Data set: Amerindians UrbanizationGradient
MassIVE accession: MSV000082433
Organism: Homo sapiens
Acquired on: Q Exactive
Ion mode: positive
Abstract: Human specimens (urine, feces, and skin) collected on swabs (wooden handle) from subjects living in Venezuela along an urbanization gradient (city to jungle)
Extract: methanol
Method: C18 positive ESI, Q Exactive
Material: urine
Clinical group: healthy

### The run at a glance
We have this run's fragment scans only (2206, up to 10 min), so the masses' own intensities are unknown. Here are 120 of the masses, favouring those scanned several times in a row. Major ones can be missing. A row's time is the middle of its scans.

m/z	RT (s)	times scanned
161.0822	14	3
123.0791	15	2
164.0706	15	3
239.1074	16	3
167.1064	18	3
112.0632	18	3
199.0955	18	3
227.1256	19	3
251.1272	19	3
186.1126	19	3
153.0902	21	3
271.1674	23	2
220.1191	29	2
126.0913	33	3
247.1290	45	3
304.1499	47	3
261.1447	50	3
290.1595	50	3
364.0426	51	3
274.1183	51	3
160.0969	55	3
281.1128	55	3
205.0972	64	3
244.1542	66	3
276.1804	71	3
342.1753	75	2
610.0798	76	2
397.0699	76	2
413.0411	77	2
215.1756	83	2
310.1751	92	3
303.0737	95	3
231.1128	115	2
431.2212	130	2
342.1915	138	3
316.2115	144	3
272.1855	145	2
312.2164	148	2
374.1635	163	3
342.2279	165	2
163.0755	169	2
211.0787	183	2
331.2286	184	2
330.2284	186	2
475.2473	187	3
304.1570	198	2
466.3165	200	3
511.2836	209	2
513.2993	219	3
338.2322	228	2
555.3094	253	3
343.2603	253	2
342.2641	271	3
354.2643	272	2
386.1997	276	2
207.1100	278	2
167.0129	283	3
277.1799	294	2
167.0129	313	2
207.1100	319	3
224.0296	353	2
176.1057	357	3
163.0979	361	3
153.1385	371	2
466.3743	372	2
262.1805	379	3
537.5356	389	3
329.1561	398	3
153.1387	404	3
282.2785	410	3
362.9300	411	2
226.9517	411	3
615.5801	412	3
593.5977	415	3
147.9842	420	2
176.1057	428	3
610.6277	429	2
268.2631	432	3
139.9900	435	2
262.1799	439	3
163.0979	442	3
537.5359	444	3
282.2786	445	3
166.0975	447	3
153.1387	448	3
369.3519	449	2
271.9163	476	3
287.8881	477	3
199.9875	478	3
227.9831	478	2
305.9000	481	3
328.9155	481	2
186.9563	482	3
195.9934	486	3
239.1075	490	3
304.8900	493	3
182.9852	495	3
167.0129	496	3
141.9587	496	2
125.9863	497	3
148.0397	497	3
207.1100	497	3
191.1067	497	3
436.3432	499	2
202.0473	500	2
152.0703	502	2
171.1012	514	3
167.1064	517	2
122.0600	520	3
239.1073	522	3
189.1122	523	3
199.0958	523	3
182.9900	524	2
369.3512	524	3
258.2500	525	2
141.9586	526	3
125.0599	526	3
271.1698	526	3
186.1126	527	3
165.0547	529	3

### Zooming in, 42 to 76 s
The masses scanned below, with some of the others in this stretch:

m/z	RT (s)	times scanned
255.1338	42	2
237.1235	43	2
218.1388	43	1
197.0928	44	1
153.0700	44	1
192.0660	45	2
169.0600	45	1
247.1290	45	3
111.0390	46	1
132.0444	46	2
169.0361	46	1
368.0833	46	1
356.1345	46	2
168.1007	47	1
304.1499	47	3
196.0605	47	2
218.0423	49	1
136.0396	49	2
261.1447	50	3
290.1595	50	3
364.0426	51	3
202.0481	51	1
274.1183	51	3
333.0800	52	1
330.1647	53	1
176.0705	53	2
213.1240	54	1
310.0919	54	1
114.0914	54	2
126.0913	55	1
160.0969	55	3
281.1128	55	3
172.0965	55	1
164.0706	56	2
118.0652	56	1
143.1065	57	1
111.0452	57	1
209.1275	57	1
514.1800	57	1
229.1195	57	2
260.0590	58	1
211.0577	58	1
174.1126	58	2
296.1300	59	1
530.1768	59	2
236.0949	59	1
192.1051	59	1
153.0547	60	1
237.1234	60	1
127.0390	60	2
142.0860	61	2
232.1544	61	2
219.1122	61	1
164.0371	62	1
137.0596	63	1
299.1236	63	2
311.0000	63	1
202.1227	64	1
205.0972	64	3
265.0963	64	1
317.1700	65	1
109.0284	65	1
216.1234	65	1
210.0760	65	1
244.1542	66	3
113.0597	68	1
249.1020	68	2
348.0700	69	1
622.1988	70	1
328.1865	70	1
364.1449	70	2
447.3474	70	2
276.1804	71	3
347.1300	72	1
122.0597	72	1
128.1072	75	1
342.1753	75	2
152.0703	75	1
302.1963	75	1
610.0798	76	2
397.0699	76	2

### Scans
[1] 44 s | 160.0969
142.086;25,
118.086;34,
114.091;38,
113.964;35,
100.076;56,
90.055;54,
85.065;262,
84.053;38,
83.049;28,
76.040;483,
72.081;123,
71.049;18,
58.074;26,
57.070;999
Assigned ions: 85.065 C5H9O+, 76.040 C2H6NO2+, 57.070 C4H9+. Ion C7H14NO3+, likely [M+H]+ of C7H13NO3; structure open. Confidence 0.99. Class: Carboxylic acids and derivatives.
Chance of each structure for C7H13NO3 [M+H]+: Gly-C5:0, CCCCC(=O)NCC(=O)O: 0.18; Isovalerylglycine, CC(C)CC(=O)NCC(=O)O: 0.08; other: 0.74

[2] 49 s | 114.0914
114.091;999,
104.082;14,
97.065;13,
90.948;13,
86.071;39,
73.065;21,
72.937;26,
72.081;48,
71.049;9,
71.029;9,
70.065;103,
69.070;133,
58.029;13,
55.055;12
Ion formula C6H12NO+; adduct and structure open. Confidence 1.00.

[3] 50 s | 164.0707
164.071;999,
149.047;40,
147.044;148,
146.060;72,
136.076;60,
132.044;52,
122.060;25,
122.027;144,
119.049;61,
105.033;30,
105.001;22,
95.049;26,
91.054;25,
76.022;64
Fragments: 147.044 C9H7O2+, 146.060 C9H8NO+. Ion formula C9H10NO2+; adduct and structure open. Confidence 0.98.

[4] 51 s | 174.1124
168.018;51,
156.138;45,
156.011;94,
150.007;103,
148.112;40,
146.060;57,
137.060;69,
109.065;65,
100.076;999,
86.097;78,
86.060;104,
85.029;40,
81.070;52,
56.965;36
Assigned ions: 100.076 C5H10NO+, 86.097 C5H12N+, 86.060 C4H8NO+. Ion C8H16NO3+, likely [M+H]+ of C8H15NO3; structure open. Confidence 0.95.

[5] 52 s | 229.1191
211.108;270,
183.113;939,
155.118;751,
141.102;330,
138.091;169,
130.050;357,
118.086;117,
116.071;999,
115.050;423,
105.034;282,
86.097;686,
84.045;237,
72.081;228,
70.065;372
Assigned product ions: 183.113 C9H15N2O2+, 155.118 C8H15N2O+, 116.071 C5H10NO2+, 115.050 C4H7N2O2+, 86.097 C5H12N+, 70.065 C4H8N+. Ion C10H17N2O4+, likely [M+H]+ of C10H16N2O4; structure open. Confidence 0.91. Class: Carboxylic acids and derivatives.

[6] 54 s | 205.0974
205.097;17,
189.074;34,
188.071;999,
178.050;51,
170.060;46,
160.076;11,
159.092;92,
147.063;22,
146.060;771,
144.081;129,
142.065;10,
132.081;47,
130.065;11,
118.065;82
The precursor loses H3N (ammonia) to 188.071. Tryptophan, C11H12N2O2, [M+H]+, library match (level 2). SMILES NC(Cc1c[nH]c2ccccc12)C(=O)O Could also be O=C(O)CNCc1c[nH]c2ccccc12. Belongs to Organoheterocyclic compounds > Indoles and derivatives.

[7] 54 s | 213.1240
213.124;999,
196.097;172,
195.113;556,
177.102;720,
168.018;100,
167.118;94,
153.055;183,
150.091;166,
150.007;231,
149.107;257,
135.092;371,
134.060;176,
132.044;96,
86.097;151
Precursor loses NH3 to 196.097, H2O to 195.113, 2 H2O to 177.102, CH2O2 + H2O to 149.107. Ion C10H17N2O3+, likely [M+H]+ of C10H16N2O3; structure open. This scan alone may not settle the call. Confidence 0.76.

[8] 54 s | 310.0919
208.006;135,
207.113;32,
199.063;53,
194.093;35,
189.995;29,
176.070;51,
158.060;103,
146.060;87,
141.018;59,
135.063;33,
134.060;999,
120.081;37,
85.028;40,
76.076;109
Precursor loses C6H8O6 to 134.060. Assigned product ions: 176.070 C10H10NO2+, 158.060 C10H8NO+, 146.060 C9H8NO+, 141.018 C6H5O4+, 134.060 C8H8NO+, 76.076 C3H10NO+. [M+H]+ of C14H15NO7; a weak lead is Indoxyl-beta-glucuronide, O=C(O)C1OC(Oc2c[nH]c3ccccc23)C(O)C(O)C1O or something close to it. Confidence 0.56. Class: Organooxygen compounds.
Chance of each structure for C14H15NO7 [M+H]+: Indoxyl-beta-glucuronide, O=C(O)C1OC(Oc2c[nH]c3ccccc23)C(O)C(O)C1O: 0.24; O=C(Oc1c[nH]c2ccccc12)C1OC(O)(CO)C(O)C1O: 0.05; other: 0.71

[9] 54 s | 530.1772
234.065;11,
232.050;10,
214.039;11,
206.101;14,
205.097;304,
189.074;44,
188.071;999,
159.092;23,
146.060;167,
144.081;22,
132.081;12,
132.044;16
Tentative formulas, best first: C25H28N3O10+, score 0.16.

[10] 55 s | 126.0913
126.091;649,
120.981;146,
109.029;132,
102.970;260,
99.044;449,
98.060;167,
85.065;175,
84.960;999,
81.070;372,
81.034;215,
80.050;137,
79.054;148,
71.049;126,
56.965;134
Precursor loses C2H4 to 98.060, CH3NO to 81.070, C2H7N to 81.034, C2H6O to 80.050. Fragment formulas: 85.065 C5H9O+, 81.070 C6H9+, 81.034 C5H5O+. Ion formula C7H12NO+; adduct and structure open.

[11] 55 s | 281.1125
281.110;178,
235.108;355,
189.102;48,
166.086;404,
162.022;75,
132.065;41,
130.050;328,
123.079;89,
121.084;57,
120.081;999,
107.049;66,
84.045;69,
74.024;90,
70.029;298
Precursor loses CH2O2 to 235.108. Tentatively beta-aspartyl-phenylalanine, NC(CC(=O)NC(Cc1ccccc1)C(=O)O)C(=O)O (C13H16N2O5, [M+H]+). Confidence 0.59.
Chance of each structure for C13H16N2O5 [M+H]+: beta-aspartyl-phenylalanine, NC(CC(=O)NC(Cc1ccccc1)C(=O)O)C(=O)O: 0.59; Asp-Phe, NC(CC(=O)O)C(=O)NC(Cc1ccccc1)C(=O)O: 0.05; other: 0.36

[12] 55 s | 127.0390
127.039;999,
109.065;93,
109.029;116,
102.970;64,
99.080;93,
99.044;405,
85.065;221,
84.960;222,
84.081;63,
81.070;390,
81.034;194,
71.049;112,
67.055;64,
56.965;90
Precursor loses H2O to 109.029, CO to 99.044, CH2O2 to 81.034. Fragments with one fitting formula: 109.029 C6H5O2+, 81.034 C5H5O+, 71.049 C4H7O+, 67.055 C5H7+.

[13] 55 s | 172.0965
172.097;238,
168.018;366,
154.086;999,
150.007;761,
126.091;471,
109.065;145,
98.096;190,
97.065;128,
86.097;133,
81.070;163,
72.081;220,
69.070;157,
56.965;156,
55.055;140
Assigned ions: 154.086 C8H12NO2+, 126.091 C7H12NO+, 98.096 C6H12N+, 72.081 C4H10N+. Ion formula C8H14NO3+; adduct and structure open. Confidence 1.00.

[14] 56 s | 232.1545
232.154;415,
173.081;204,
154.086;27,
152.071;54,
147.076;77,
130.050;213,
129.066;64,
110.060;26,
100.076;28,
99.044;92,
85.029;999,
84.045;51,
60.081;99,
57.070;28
Peaks explained: 130.050 C5H8NO3+, 85.029 C4H5O2+. Lipid: CAR 4:0 (C11H21NO4, [M+H]+).

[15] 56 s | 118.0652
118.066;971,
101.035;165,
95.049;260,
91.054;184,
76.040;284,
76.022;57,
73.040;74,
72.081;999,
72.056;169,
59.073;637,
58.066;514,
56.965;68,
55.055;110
Precursor loses HCN to 91.054. Ion formula C8H8N+; adduct and structure open.

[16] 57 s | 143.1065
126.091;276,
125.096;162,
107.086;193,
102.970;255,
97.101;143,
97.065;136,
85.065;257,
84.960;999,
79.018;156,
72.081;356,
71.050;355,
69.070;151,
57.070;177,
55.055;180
Precursor loses H2O to 125.096, 2 H2O to 107.086, CH2O2 to 97.101, C2H6O to 97.065. Assigned product ions: 85.065 C5H9O+, 71.050 C4H7O+. Ion formula C8H15O2+; adduct and structure open.

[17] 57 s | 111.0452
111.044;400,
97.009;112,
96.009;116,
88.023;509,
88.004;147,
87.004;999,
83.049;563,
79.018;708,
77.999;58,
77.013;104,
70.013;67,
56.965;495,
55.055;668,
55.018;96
Precursor loses CO to 83.049, CH4O to 79.018. Fragment formulas: 83.049 C5H7O+, 79.018 C5H3O+, 55.055 C4H7+, 55.018 C3H3O+. Ion formula C6H7O2+; adduct and structure open.

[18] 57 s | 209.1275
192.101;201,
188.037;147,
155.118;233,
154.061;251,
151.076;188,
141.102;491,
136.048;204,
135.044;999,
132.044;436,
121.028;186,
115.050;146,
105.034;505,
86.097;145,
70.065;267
Precursor loses NH3 to 192.101. Tentative composition C11H17N2O2+. The call may need more than this one scan. Confidence 0.58.

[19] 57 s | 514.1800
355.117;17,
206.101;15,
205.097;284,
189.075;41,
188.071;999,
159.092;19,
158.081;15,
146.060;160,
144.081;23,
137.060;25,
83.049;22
Tentative formulas, best first: C29H28N3O4S+, score 0.08.

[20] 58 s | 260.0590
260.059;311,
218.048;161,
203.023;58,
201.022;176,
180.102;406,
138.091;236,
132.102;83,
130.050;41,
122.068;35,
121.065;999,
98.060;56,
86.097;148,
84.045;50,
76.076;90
Precursor loses C2H2O to 218.048, SO3 to 180.102. Assigned ions: 201.022 C8H9O4S+, 180.102 C10H14NO2+, 138.091 C8H12NO+, 121.065 C8H9O+. Likely [4-(2-acetamidoethyl)phenyl] hydrogen sulfate, CC(=O)NCCc1ccc(OS(=O)(=O)O)cc1 (C10H13NO5S, [M+H]+). Confidence 0.73. Class: Organic sulfuric acids and derivatives.
Chance of each structure for C10H13NO5S [M+H]+: [4-(2-acetamidoethyl)phenyl] hydrogen sulfate, CC(=O)NCCc1ccc(OS(=O)(=O)O)cc1: 0.73; other: 0.27

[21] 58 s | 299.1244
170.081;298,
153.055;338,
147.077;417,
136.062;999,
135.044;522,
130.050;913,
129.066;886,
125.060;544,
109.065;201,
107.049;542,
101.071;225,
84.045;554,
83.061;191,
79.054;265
Precursor loses C5H7NO3 to 170.081. Peaks explained: 135.044 C8H7O2+, 130.050 C5H8NO3+, 129.066 C5H9N2O2+, 125.060 C7H9O2+, 107.049 C7H7O+, 84.045 C4H6NO+. Ion C13H19N2O6+, likely [M+H]+ of C13H18N2O6; structure open. Confidence 0.84. Class: Carboxylic acids and derivatives.

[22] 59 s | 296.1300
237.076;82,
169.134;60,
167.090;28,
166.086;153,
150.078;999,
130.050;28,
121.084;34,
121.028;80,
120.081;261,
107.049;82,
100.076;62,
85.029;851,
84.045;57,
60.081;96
Fragments with one fitting formula: 120.081 C8H10N+, 85.029 C4H5O2+, 84.045 C4H6NO+, 60.081 C3H10N+.

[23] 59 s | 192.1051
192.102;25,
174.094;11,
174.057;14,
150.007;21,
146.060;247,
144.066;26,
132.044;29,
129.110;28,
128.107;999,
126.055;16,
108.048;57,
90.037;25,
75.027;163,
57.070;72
Assigned product ions: 128.107 C7H14NO+, 108.048 C3H10NOS+, 75.027 C3H7S+, 57.070 C4H9+. Ion C8H18NO2S+, likely [M+H]+ of C8H17NO2S; structure open. Confidence 0.71.

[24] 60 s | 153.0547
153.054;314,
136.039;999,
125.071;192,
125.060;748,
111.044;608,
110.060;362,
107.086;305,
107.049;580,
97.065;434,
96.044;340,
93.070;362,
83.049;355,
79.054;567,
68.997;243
Precursor loses CO to 125.060, C2H2O to 111.044, CH2O2 to 107.049, C2H2O3 to 79.054. Assigned product ions: 125.060 C7H9O2+, 111.044 C6H7O2+, 107.049 C7H7O+, 79.054 C6H7+. Ion formula C8H9O3+; adduct and structure open. Confidence 1.00.

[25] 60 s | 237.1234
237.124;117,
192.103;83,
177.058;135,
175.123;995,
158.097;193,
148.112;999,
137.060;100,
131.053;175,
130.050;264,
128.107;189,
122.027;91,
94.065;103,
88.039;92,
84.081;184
Assigned product ions: 175.123 C11H15N2+, 158.097 C11H12N+, 148.112 C10H14N+, 130.050 C5H8NO3+, 128.107 C7H14NO+, 84.081 C5H10N+. Ion C12H17N2O3+, likely [M+H]+ of C12H16N2O3; structure open. Confidence 0.73.

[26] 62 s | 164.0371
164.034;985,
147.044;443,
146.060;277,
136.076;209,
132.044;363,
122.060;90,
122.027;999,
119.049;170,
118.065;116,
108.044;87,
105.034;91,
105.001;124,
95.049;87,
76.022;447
Precursor loses C2H2O to 122.027. Assigned product ions: 122.027 C3H8NO2S+, 105.001 C3H5O2S+, 76.022 C2H6NS+. [M+H]+ of C5H9NO3S; a weak lead is N-acetyl-l-cysteine, CC(=O)NC(CS)C(=O)O or something close to it.

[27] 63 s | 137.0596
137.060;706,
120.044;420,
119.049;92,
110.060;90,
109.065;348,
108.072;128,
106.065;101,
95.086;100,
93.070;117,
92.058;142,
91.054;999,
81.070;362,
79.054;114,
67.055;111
Fragment formulas: 109.065 C7H9O+, 91.054 C7H7+, 81.070 C6H9+. Ion formula C8H9O2+; adduct and structure open. May be an in-source fragment. Confidence 1.00.

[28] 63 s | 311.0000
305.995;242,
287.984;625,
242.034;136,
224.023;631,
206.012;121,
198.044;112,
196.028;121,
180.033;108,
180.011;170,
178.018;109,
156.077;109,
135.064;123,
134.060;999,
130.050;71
Reads as calcium adduct ion (CaC10H11N2O5S+). Confidence 0.53.

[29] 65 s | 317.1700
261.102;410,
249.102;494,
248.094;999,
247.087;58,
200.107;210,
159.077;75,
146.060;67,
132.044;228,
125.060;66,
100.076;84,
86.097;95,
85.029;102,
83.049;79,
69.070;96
Tentative composition C14H25N2O6+. This scan alone may not settle the call.

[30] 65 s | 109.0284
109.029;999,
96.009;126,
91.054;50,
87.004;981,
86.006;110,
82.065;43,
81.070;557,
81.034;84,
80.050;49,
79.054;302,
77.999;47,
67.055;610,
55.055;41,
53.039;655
Ion formula C6H5O2+; adduct and structure open. Much of the strong signal is not assigned to this ion.

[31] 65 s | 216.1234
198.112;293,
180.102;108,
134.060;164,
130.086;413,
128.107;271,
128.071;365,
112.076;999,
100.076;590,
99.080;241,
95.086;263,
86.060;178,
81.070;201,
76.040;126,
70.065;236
Ion C10H18NO4+, likely [M+H]+ of C10H17NO4; structure open. Confidence 0.93.

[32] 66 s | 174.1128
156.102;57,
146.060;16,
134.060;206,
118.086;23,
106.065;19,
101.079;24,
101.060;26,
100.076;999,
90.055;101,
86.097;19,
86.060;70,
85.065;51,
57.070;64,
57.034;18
Fragments: 100.076 C5H10NO+, 90.055 C3H8NO2+, 86.060 C4H8NO+, 57.070 C4H9+. Ion C8H16NO3+, likely [M+H]+ of C8H15NO3; structure open. Confidence 0.87.

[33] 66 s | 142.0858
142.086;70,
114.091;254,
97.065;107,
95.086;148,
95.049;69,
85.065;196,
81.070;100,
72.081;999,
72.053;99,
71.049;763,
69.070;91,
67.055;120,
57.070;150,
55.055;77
Precursor loses CO to 114.091, CH3NO to 97.065, C2H5NO2 to 67.055. Peaks explained: 114.091 C6H12NO+, 85.065 C5H9O+, 72.081 C4H10N+, 71.049 C4H7O+. Ion C7H12NO2+, likely [M+H]+ of C7H11NO2; structure open. Confidence 0.72.

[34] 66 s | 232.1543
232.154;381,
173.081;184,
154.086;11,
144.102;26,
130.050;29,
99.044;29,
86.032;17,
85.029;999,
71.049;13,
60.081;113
The precursor loses C3H9N (trimethylamine) to 173.081, C4H8O2 (C4H8O2) to 144.102. Marker ions: 85.029 acylcarnitine marker, 60.081 protonated trimethylamine. C11H22NO4, seen as [M]+: CAR 4:0. (acylcarnitine)

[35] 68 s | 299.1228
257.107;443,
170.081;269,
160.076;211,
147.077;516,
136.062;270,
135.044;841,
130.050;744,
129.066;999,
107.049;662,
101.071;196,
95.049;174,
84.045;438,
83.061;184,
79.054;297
Assigned ions: 135.044 C8H7O2+, 130.050 C5H8NO3+, 129.066 C5H9N2O2+, 107.049 C7H7O+. Ion C13H19N2O6+, likely [M+H]+ of C13H18N2O6; structure open. Confidence 0.83. Class: Carboxylic acids and derivatives.

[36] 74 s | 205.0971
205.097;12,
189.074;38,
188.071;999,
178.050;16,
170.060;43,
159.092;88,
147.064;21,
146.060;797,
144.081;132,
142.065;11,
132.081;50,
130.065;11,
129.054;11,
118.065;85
Assigned product ions: 188.071 C11H10NO2+, 146.060 C9H8NO+. [M+H]+, C11H12N2O2, NC(Cc1c[nH]c2ccccc12)C(=O)O, Tryptophan [level 2] The spectrum does not separate it from O=C(O)CNCc1c[nH]c2ccccc12. Class: Indoles and derivatives.

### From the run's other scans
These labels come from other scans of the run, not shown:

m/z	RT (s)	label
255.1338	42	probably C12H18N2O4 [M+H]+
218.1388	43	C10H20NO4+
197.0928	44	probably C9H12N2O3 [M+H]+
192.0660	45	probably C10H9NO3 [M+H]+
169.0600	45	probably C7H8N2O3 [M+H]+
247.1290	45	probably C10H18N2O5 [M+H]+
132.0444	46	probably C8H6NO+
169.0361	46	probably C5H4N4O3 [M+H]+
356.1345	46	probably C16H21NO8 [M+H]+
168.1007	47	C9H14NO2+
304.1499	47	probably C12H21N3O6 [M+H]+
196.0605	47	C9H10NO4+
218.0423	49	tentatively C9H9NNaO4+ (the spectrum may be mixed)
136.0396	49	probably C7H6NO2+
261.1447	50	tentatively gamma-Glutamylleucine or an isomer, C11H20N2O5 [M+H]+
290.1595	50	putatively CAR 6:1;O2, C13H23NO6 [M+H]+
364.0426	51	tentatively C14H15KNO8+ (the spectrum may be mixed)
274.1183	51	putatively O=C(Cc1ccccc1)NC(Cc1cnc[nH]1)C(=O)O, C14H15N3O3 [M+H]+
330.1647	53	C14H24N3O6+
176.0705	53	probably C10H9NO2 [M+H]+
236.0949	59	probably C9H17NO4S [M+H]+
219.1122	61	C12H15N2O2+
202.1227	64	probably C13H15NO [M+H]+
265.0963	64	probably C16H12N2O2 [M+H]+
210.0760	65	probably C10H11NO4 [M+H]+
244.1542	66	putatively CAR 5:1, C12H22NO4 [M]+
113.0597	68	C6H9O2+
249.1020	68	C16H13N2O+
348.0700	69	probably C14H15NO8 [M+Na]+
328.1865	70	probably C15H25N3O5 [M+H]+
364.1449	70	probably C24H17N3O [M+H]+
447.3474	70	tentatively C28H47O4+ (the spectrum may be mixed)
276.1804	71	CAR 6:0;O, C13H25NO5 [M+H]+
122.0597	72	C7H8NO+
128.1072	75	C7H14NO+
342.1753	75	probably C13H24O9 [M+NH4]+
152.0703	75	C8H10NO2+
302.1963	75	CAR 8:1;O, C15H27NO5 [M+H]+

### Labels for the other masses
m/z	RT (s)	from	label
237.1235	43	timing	probably [M+H-H2O]+ of the molecule that gives 255.1338 (C12H18N2O4)
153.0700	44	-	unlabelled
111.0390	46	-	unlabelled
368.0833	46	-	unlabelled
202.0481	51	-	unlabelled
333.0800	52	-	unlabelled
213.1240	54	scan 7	probably C10H16N2O3 [M+H]+
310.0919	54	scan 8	tentatively Indoxyl-beta-glucuronide or an isomer, C14H15NO7 [M+H]+
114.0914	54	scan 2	C6H12NO+
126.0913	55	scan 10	probably C7H12NO+
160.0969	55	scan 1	probably C7H13NO3 [M+H]+
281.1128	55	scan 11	tentatively beta-aspartyl-phenylalanine, C13H16N2O5 [M+H]+
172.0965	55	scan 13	C8H14NO3+
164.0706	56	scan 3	C9H10NO2+
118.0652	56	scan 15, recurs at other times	probably C8H8N+ (perhaps background, or a peak's tail)
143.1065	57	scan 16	probably C8H15O2+
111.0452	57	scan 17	probably C6H7O2+
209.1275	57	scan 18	tentatively C11H17N2O2+
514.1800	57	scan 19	unlabelled
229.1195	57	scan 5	probably C10H16N2O4 [M+H]+
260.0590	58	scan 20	likely [4-(2-acetamidoethyl)phenyl] hydrogen sulfate, C10H13NO5S [M+H]+
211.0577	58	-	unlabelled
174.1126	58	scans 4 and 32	probably C8H15NO3 [M+H]+
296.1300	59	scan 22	unlabelled
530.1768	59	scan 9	unlabelled
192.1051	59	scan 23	probably C8H17NO2S [M+H]+
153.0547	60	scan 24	C8H9O3+
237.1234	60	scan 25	probably C12H16N2O3 [M+H]+
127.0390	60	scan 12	unlabelled
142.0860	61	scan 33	probably C7H11NO2 [M+H]+
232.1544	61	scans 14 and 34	CAR 4:0, C11H21NO4 [M+H]+
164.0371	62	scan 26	tentatively N-acetyl-l-cysteine or an isomer, C5H9NO3S [M+H]+
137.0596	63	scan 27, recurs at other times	C8H9O2+ (perhaps background, or a peak's tail)
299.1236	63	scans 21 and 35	probably C13H18N2O6 [M+H]+
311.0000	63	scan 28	probably a calcium adduct ion
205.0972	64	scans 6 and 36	putatively Tryptophan or an isomer, C11H12N2O2 [M+H]+
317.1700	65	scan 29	tentatively C14H25N2O6+
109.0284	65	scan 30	probably C6H5O2+ (the spectrum may be mixed)
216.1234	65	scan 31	probably C10H17NO4 [M+H]+
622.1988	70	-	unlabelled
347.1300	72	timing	probably [M+Na]+ of the molecule that gives 342.1753 (C13H24O9)
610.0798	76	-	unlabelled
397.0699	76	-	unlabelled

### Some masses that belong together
- At 42 s, 2 masses probably come from one molecule, C12H18N2O4: 255.1338 [M+H]+ and 237.1235 [M+H-H2O]+.
- At 75 s, 2 masses probably come from one molecule, C13H24O9: 342.1753 [M+NH4]+ and 347.1300 [M+Na]+.